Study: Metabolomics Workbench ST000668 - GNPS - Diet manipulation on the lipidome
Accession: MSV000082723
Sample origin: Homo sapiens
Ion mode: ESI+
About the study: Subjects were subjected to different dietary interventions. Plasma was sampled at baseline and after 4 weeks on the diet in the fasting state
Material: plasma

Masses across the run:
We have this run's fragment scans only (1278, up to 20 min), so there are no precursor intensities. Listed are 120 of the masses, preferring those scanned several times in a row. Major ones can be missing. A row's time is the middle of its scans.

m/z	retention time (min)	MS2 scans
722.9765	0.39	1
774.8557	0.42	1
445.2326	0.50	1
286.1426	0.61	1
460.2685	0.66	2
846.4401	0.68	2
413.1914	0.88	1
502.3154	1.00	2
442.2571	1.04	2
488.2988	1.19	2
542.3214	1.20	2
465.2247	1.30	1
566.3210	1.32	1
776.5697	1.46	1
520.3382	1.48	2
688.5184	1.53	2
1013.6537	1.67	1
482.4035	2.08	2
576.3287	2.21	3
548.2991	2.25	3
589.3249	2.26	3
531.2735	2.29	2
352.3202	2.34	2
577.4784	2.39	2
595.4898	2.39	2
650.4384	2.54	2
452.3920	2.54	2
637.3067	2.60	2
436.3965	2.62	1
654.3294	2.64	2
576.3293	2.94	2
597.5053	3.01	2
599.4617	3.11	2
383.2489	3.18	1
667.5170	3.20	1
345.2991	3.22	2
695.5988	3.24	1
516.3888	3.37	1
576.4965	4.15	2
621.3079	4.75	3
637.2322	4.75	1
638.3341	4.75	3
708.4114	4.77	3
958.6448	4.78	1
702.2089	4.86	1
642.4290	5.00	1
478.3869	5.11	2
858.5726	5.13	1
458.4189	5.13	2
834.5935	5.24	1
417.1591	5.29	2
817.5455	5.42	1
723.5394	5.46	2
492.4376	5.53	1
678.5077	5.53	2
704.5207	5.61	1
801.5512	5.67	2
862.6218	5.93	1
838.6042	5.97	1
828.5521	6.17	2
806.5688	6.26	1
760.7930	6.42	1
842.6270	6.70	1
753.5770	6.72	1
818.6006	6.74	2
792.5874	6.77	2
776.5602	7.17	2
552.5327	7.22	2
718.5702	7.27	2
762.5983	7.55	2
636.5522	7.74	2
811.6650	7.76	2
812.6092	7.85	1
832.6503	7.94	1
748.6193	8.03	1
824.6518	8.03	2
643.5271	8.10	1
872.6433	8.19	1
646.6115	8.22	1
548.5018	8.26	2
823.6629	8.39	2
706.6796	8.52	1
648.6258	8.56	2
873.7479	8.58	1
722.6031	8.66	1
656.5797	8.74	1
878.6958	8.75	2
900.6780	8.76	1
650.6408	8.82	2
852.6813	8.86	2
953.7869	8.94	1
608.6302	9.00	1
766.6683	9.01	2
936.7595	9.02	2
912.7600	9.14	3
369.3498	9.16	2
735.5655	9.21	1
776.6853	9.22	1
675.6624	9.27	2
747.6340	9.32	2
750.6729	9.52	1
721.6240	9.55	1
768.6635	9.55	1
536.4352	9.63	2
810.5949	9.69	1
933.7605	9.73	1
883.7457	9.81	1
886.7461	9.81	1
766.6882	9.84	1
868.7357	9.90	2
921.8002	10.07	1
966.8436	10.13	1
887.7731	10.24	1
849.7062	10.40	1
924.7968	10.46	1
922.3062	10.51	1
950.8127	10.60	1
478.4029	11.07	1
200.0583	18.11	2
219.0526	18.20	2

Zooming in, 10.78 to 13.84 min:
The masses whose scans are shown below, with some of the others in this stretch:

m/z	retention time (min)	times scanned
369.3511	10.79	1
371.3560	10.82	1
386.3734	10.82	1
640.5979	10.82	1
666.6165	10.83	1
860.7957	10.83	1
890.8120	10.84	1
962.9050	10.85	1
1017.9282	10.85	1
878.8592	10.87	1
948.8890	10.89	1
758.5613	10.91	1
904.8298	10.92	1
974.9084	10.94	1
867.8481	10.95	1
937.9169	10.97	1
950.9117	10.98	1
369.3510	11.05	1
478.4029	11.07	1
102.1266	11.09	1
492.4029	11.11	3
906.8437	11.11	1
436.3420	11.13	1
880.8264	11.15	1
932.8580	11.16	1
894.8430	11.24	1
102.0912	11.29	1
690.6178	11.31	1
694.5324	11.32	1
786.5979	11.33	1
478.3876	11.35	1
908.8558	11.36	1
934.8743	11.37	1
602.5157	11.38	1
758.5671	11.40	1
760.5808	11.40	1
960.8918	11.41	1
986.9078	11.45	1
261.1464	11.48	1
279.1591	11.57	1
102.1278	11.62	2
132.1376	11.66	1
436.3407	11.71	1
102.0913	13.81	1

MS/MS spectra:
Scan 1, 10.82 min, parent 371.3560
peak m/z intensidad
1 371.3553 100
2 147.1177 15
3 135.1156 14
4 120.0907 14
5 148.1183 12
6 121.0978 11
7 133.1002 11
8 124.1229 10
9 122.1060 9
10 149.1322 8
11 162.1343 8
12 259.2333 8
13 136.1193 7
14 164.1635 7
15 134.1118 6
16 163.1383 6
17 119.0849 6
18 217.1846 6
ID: Low-mass fragments fit 149.1322 C11H17+, 133.1002 C10H13+, 119.0849 C9H11+. Formula: undetermined. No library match.

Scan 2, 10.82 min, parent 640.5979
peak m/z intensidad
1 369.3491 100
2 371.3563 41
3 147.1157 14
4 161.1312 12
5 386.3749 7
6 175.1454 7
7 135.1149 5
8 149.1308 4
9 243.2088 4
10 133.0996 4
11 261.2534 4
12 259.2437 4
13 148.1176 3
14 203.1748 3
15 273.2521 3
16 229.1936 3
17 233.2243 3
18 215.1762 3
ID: Assigned product ions: 386.3749 C27H48N+, 369.3491 C27H45+, 243.2088 C18H27+, 161.1312 C12H17+, 147.1157 C11H15+. Fragments are those of a cholesteryl ester. Mass fits CE 16:1, C43H74O2, as [M+NH4]+. Double-bond position and branching are not determined.

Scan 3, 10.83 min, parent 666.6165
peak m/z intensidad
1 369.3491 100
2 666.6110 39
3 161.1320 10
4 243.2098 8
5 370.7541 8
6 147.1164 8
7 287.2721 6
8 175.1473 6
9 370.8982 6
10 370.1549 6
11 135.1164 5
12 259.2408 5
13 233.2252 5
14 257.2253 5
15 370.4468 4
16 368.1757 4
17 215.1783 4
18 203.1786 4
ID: Assigned product ions: 369.3491 C27H45+, 287.2721 C21H35+, 243.2098 C18H27+, 175.1473 C13H19+, 161.1320 C12H17+, 147.1164 C11H15+. Lipid: CE 18:2 (C45H76O2, [M+NH4]+).

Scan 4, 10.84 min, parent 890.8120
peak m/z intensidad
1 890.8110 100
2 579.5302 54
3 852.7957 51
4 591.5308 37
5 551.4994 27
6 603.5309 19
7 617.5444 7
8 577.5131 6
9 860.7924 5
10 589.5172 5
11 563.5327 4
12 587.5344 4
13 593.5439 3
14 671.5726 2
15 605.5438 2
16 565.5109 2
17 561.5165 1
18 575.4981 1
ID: Peaks explained: 852.7957 C53H106NO6+, 591.5308 C38H71O4+, 579.5302 C37H71O4+, 551.4994 C35H67O4+. The ion is C56H108NO6+. Confidence 0.92. Likely class: Glycerolipids.

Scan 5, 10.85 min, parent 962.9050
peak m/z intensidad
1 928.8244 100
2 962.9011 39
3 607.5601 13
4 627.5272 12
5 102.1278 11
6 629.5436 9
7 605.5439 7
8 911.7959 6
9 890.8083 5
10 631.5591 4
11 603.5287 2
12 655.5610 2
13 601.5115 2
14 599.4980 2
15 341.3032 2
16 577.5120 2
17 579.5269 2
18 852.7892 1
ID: Fragments: 890.8083 C56H108NO6+, 607.5601 C39H75O4+. Tentative composition C61H120NO6+. Much of the strong signal is not assigned to this ion.

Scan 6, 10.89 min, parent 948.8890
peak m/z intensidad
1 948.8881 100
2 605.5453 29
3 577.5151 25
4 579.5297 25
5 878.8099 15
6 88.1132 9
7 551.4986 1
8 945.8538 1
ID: The ion is C60H118NO6+. A better scan would help confirm this. Confidence 0.90.

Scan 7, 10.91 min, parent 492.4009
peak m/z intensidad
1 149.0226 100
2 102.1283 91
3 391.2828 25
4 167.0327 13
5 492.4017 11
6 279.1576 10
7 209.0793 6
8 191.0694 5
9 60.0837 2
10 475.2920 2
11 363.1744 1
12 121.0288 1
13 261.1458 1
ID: Tentative composition C30H54NO4+. A better scan would help confirm this. Confidence 0.77.

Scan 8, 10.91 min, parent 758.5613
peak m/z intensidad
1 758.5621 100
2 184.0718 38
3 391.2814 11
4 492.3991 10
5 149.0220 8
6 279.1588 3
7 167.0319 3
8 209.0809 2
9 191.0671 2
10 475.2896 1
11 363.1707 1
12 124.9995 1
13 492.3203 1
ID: Assigned ions: 391.2814 C24H39O4+, 184.0718 C5H15NO4P+. Lipid PC 34:2 (C42H80NO8P, [M+H]+); chains and positions are not fixed. Confidence 0.91.

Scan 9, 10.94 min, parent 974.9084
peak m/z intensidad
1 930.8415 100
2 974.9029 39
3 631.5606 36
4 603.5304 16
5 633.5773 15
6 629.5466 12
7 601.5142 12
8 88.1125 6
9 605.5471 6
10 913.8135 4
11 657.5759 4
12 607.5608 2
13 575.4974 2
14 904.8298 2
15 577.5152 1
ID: The ion is C62H120NO6+. Confidence 0.92. Likely class: Glycerolipids.

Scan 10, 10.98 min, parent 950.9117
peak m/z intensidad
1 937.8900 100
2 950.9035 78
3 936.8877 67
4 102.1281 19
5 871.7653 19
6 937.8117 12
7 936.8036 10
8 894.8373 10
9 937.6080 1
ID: The ion is C60H120NO6+. A better scan would help confirm this.

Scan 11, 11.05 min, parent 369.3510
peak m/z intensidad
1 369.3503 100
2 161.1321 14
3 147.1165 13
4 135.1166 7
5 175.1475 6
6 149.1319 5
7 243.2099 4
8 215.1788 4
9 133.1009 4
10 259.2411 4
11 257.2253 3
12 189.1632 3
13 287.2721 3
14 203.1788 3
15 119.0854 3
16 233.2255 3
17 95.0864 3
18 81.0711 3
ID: Fragments: 161.1321 C12H17+, 147.1165 C11H15+. The ion is C27H45+. Confidence 1.00. Likely class: Steroids and steroid derivatives.

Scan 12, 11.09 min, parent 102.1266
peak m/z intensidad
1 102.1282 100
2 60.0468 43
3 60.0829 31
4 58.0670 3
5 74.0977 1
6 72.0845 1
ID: Tentative composition C6H16N+. May be an in-source fragment.

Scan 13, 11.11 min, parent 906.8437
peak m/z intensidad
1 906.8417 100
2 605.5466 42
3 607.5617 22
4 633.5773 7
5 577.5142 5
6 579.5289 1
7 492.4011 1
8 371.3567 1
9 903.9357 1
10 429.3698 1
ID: Assigned product ions: 633.5773 C41H77O4+, 607.5617 C39H75O4+, 605.5466 C39H73O4+. Lipid: TG 54:1 (C57H108O6, [M+NH4]+). Sum composition; the individual chains are not resolved.

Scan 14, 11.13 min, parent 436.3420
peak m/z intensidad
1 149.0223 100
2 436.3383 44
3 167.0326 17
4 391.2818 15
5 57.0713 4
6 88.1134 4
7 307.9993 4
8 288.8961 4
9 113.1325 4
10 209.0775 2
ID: Ion C26H46NO4+, likely [M+NH4]+ of C26H42O4; structure open. Confidence 0.81. Likely class: Benzene and substituted derivatives. A better scan would help confirm this.

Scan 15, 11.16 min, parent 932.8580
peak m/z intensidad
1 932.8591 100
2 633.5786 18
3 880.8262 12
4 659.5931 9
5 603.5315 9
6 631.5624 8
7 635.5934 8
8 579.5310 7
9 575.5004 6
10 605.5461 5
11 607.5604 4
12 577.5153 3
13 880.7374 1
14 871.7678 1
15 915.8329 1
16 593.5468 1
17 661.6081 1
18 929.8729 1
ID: Fragment formulas: 880.8262 C55H110NO6+, 633.5786 C41H77O4+. The ion is C59H114NO6+. Confidence 1.00.

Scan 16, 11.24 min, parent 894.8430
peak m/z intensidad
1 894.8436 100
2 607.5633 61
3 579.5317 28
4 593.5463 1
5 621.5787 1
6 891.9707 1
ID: Fragment formulas: 607.5633 C39H75O4+, 579.5317 C37H71O4+. Level 3: TG 53:0 | C56H108O6 | [M+NH4]+.

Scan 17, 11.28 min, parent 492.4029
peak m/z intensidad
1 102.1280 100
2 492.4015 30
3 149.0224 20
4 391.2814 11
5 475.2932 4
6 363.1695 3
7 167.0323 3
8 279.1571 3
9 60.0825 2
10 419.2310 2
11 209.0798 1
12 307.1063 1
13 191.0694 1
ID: The ion is C30H54NO4+. A better scan would help confirm this. Confidence 0.92.

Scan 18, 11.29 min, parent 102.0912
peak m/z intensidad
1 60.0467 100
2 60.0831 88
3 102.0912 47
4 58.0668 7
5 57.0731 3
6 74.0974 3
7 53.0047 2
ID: Tentative composition C5H12NO+.

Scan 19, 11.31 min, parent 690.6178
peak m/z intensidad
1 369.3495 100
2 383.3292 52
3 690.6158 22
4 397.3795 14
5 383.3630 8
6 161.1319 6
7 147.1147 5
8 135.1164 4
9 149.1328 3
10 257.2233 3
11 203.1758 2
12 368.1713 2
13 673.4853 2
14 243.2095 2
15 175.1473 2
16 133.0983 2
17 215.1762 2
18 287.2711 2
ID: [M+NH4]+ of CE 20:4, C47H76O2 (rule-based lipid annotation).

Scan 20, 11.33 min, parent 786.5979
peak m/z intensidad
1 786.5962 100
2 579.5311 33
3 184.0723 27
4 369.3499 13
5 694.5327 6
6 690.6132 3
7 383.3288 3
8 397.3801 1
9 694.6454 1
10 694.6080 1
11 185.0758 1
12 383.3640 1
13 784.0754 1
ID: Assigned product ions: 579.5311 C37H71O4+, 369.3499 C27H45+, 184.0723 C5H15NO4P+. PC 36:2, C44H84NO8P, [M+H]+; phosphatidylcholine by its class-specific fragments.

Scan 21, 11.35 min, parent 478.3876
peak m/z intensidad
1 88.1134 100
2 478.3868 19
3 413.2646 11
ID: Tentative composition C29H52NO4+. A better scan would help confirm this.

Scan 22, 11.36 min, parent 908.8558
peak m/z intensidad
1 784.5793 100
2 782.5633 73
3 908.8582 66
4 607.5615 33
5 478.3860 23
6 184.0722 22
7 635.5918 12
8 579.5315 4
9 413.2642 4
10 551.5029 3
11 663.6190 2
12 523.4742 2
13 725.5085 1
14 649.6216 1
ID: Tentative composition C57H114NO6+. A better scan would help confirm this. Much of the strong signal is not assigned to this ion.

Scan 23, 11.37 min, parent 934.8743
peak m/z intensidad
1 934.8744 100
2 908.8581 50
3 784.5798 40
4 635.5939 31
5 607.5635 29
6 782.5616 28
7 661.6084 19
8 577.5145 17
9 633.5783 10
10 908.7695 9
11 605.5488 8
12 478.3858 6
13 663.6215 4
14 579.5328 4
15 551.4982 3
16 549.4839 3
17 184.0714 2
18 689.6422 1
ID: Assigned ions: 908.8581 C57H114NO6+, 661.6084 C43H81O4+, 635.5939 C41H79O4+, 633.5783 C41H77O4+, 607.5635 C39H75O4+, 577.5145 C37H69O4+. The ion is C59H116NO6+. Confidence 0.94.

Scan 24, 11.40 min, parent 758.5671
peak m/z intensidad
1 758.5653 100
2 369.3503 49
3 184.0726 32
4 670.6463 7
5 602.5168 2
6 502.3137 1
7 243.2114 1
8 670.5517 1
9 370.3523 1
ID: Peaks explained: 369.3503 C27H45+, 184.0726 C5H15NO4P+. PC 34:2, C42H80NO8P, [M+H]+; phosphatidylcholine by its class-specific fragments.

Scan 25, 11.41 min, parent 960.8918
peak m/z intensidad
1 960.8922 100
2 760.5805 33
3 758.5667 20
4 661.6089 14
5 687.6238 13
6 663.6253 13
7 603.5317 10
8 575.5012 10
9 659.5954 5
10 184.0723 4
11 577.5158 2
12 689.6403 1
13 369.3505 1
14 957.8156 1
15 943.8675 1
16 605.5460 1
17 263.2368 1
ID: [M+NH4]+ of TG 58:2, C61H114O6 (rule-based lipid annotation).

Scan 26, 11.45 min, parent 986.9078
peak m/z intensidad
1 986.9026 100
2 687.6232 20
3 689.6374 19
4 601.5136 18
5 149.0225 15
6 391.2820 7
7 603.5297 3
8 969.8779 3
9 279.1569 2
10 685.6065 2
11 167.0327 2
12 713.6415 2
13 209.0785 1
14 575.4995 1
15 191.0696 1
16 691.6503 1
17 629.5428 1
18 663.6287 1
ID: Lipid: TG 60:3 (C63H116O6, [M+NH4]+).

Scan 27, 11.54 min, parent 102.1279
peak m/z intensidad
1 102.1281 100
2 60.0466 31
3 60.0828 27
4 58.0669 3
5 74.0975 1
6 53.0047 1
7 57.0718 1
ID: Tentative composition C6H16N+.

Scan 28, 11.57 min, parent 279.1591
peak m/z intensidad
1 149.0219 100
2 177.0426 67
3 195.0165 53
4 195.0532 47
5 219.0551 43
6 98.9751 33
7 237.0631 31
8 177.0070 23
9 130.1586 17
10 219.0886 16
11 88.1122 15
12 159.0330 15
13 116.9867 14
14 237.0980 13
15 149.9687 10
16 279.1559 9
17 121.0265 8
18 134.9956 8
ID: Ion C16H23O4+, likely [M+H]+ of C16H22O4; structure open. Much of the strong signal is not assigned to this ion.

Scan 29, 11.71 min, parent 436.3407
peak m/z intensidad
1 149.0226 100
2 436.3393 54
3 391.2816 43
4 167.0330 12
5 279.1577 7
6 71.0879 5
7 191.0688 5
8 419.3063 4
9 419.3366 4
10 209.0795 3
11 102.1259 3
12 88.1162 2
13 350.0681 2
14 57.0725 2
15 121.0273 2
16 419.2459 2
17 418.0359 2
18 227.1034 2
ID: Fragment formulas: 391.2816 C24H39O4+, 279.1577 C16H23O4+, 167.0330 C8H7O4+, 149.0226 C8H5O3+. Ion C26H46NO4+, likely [M+NH4]+ of C26H42O4; structure open. Confidence 0.93. Likely class: Benzene and substituted derivatives.

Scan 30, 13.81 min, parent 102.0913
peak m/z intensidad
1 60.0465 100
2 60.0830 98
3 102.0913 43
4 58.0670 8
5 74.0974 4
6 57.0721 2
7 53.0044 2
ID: Tentative composition C5H12NO+.

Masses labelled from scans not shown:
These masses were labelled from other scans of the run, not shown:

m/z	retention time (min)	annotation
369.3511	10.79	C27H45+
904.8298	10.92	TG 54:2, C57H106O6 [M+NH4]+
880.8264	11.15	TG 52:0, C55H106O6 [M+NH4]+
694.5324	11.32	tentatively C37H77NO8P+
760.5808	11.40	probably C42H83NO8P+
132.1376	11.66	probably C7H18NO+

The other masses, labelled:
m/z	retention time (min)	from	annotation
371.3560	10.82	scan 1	unassigned
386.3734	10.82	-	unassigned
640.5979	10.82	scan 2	CE 16:1, C43H74O2 [M+NH4]+
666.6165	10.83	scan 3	CE 18:2, C45H76O2 [M+NH4]+
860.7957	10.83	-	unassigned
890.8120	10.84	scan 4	C56H108NO6+
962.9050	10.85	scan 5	tentatively C61H120NO6+ (the spectrum may be mixed)
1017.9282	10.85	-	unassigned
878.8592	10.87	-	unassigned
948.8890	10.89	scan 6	probably C60H118NO6+
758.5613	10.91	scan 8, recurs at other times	PC 34:2, C42H80NO8P [M+H]+ (perhaps background, or a peak's tail)
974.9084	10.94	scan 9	C62H120NO6+
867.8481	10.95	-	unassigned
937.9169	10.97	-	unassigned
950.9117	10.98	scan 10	probably C60H120NO6+
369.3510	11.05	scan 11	C27H45+
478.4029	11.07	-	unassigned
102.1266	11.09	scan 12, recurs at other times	tentatively C6H16N+ (perhaps background, or a peak's tail)
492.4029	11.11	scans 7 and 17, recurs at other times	tentatively C30H54NO4+ (perhaps background, or a peak's tail)
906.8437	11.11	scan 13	TG 54:1, C57H108O6 [M+NH4]+
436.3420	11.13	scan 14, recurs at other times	probably C26H42O4 [M+NH4]+ (perhaps background, or a peak's tail)
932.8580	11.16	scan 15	C59H114NO6+
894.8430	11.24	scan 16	TG 53:0, C56H108O6 [M+NH4]+
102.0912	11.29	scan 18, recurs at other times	tentatively C5H12NO+ (perhaps background, or a peak's tail)
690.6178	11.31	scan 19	CE 20:4, C47H76O2 [M+NH4]+
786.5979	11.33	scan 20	PC 36:2, C44H84NO8P [M+H]+
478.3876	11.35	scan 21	tentatively C29H52NO4+
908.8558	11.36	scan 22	tentatively C57H114NO6+ (the spectrum may be mixed)
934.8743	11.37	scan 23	C59H116NO6+
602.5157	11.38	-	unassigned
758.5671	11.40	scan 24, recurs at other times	PC 34:2, C42H80NO8P [M+H]+ (perhaps background, or a peak's tail)
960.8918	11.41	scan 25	TG 58:2, C61H114O6 [M+NH4]+
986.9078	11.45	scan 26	TG 60:3, C63H116O6 [M+NH4]+
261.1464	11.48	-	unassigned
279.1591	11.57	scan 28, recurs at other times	probably C16H22O4 [M+H]+ (the spectrum may be mixed) (perhaps background, or a peak's tail)
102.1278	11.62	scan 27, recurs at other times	tentatively C6H16N+ (perhaps background, or a peak's tail)
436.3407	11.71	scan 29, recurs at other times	probably C26H42O4 [M+NH4]+ (perhaps background, or a peak's tail)
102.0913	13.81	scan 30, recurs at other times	tentatively C5H12NO+ (perhaps background, or a peak's tail)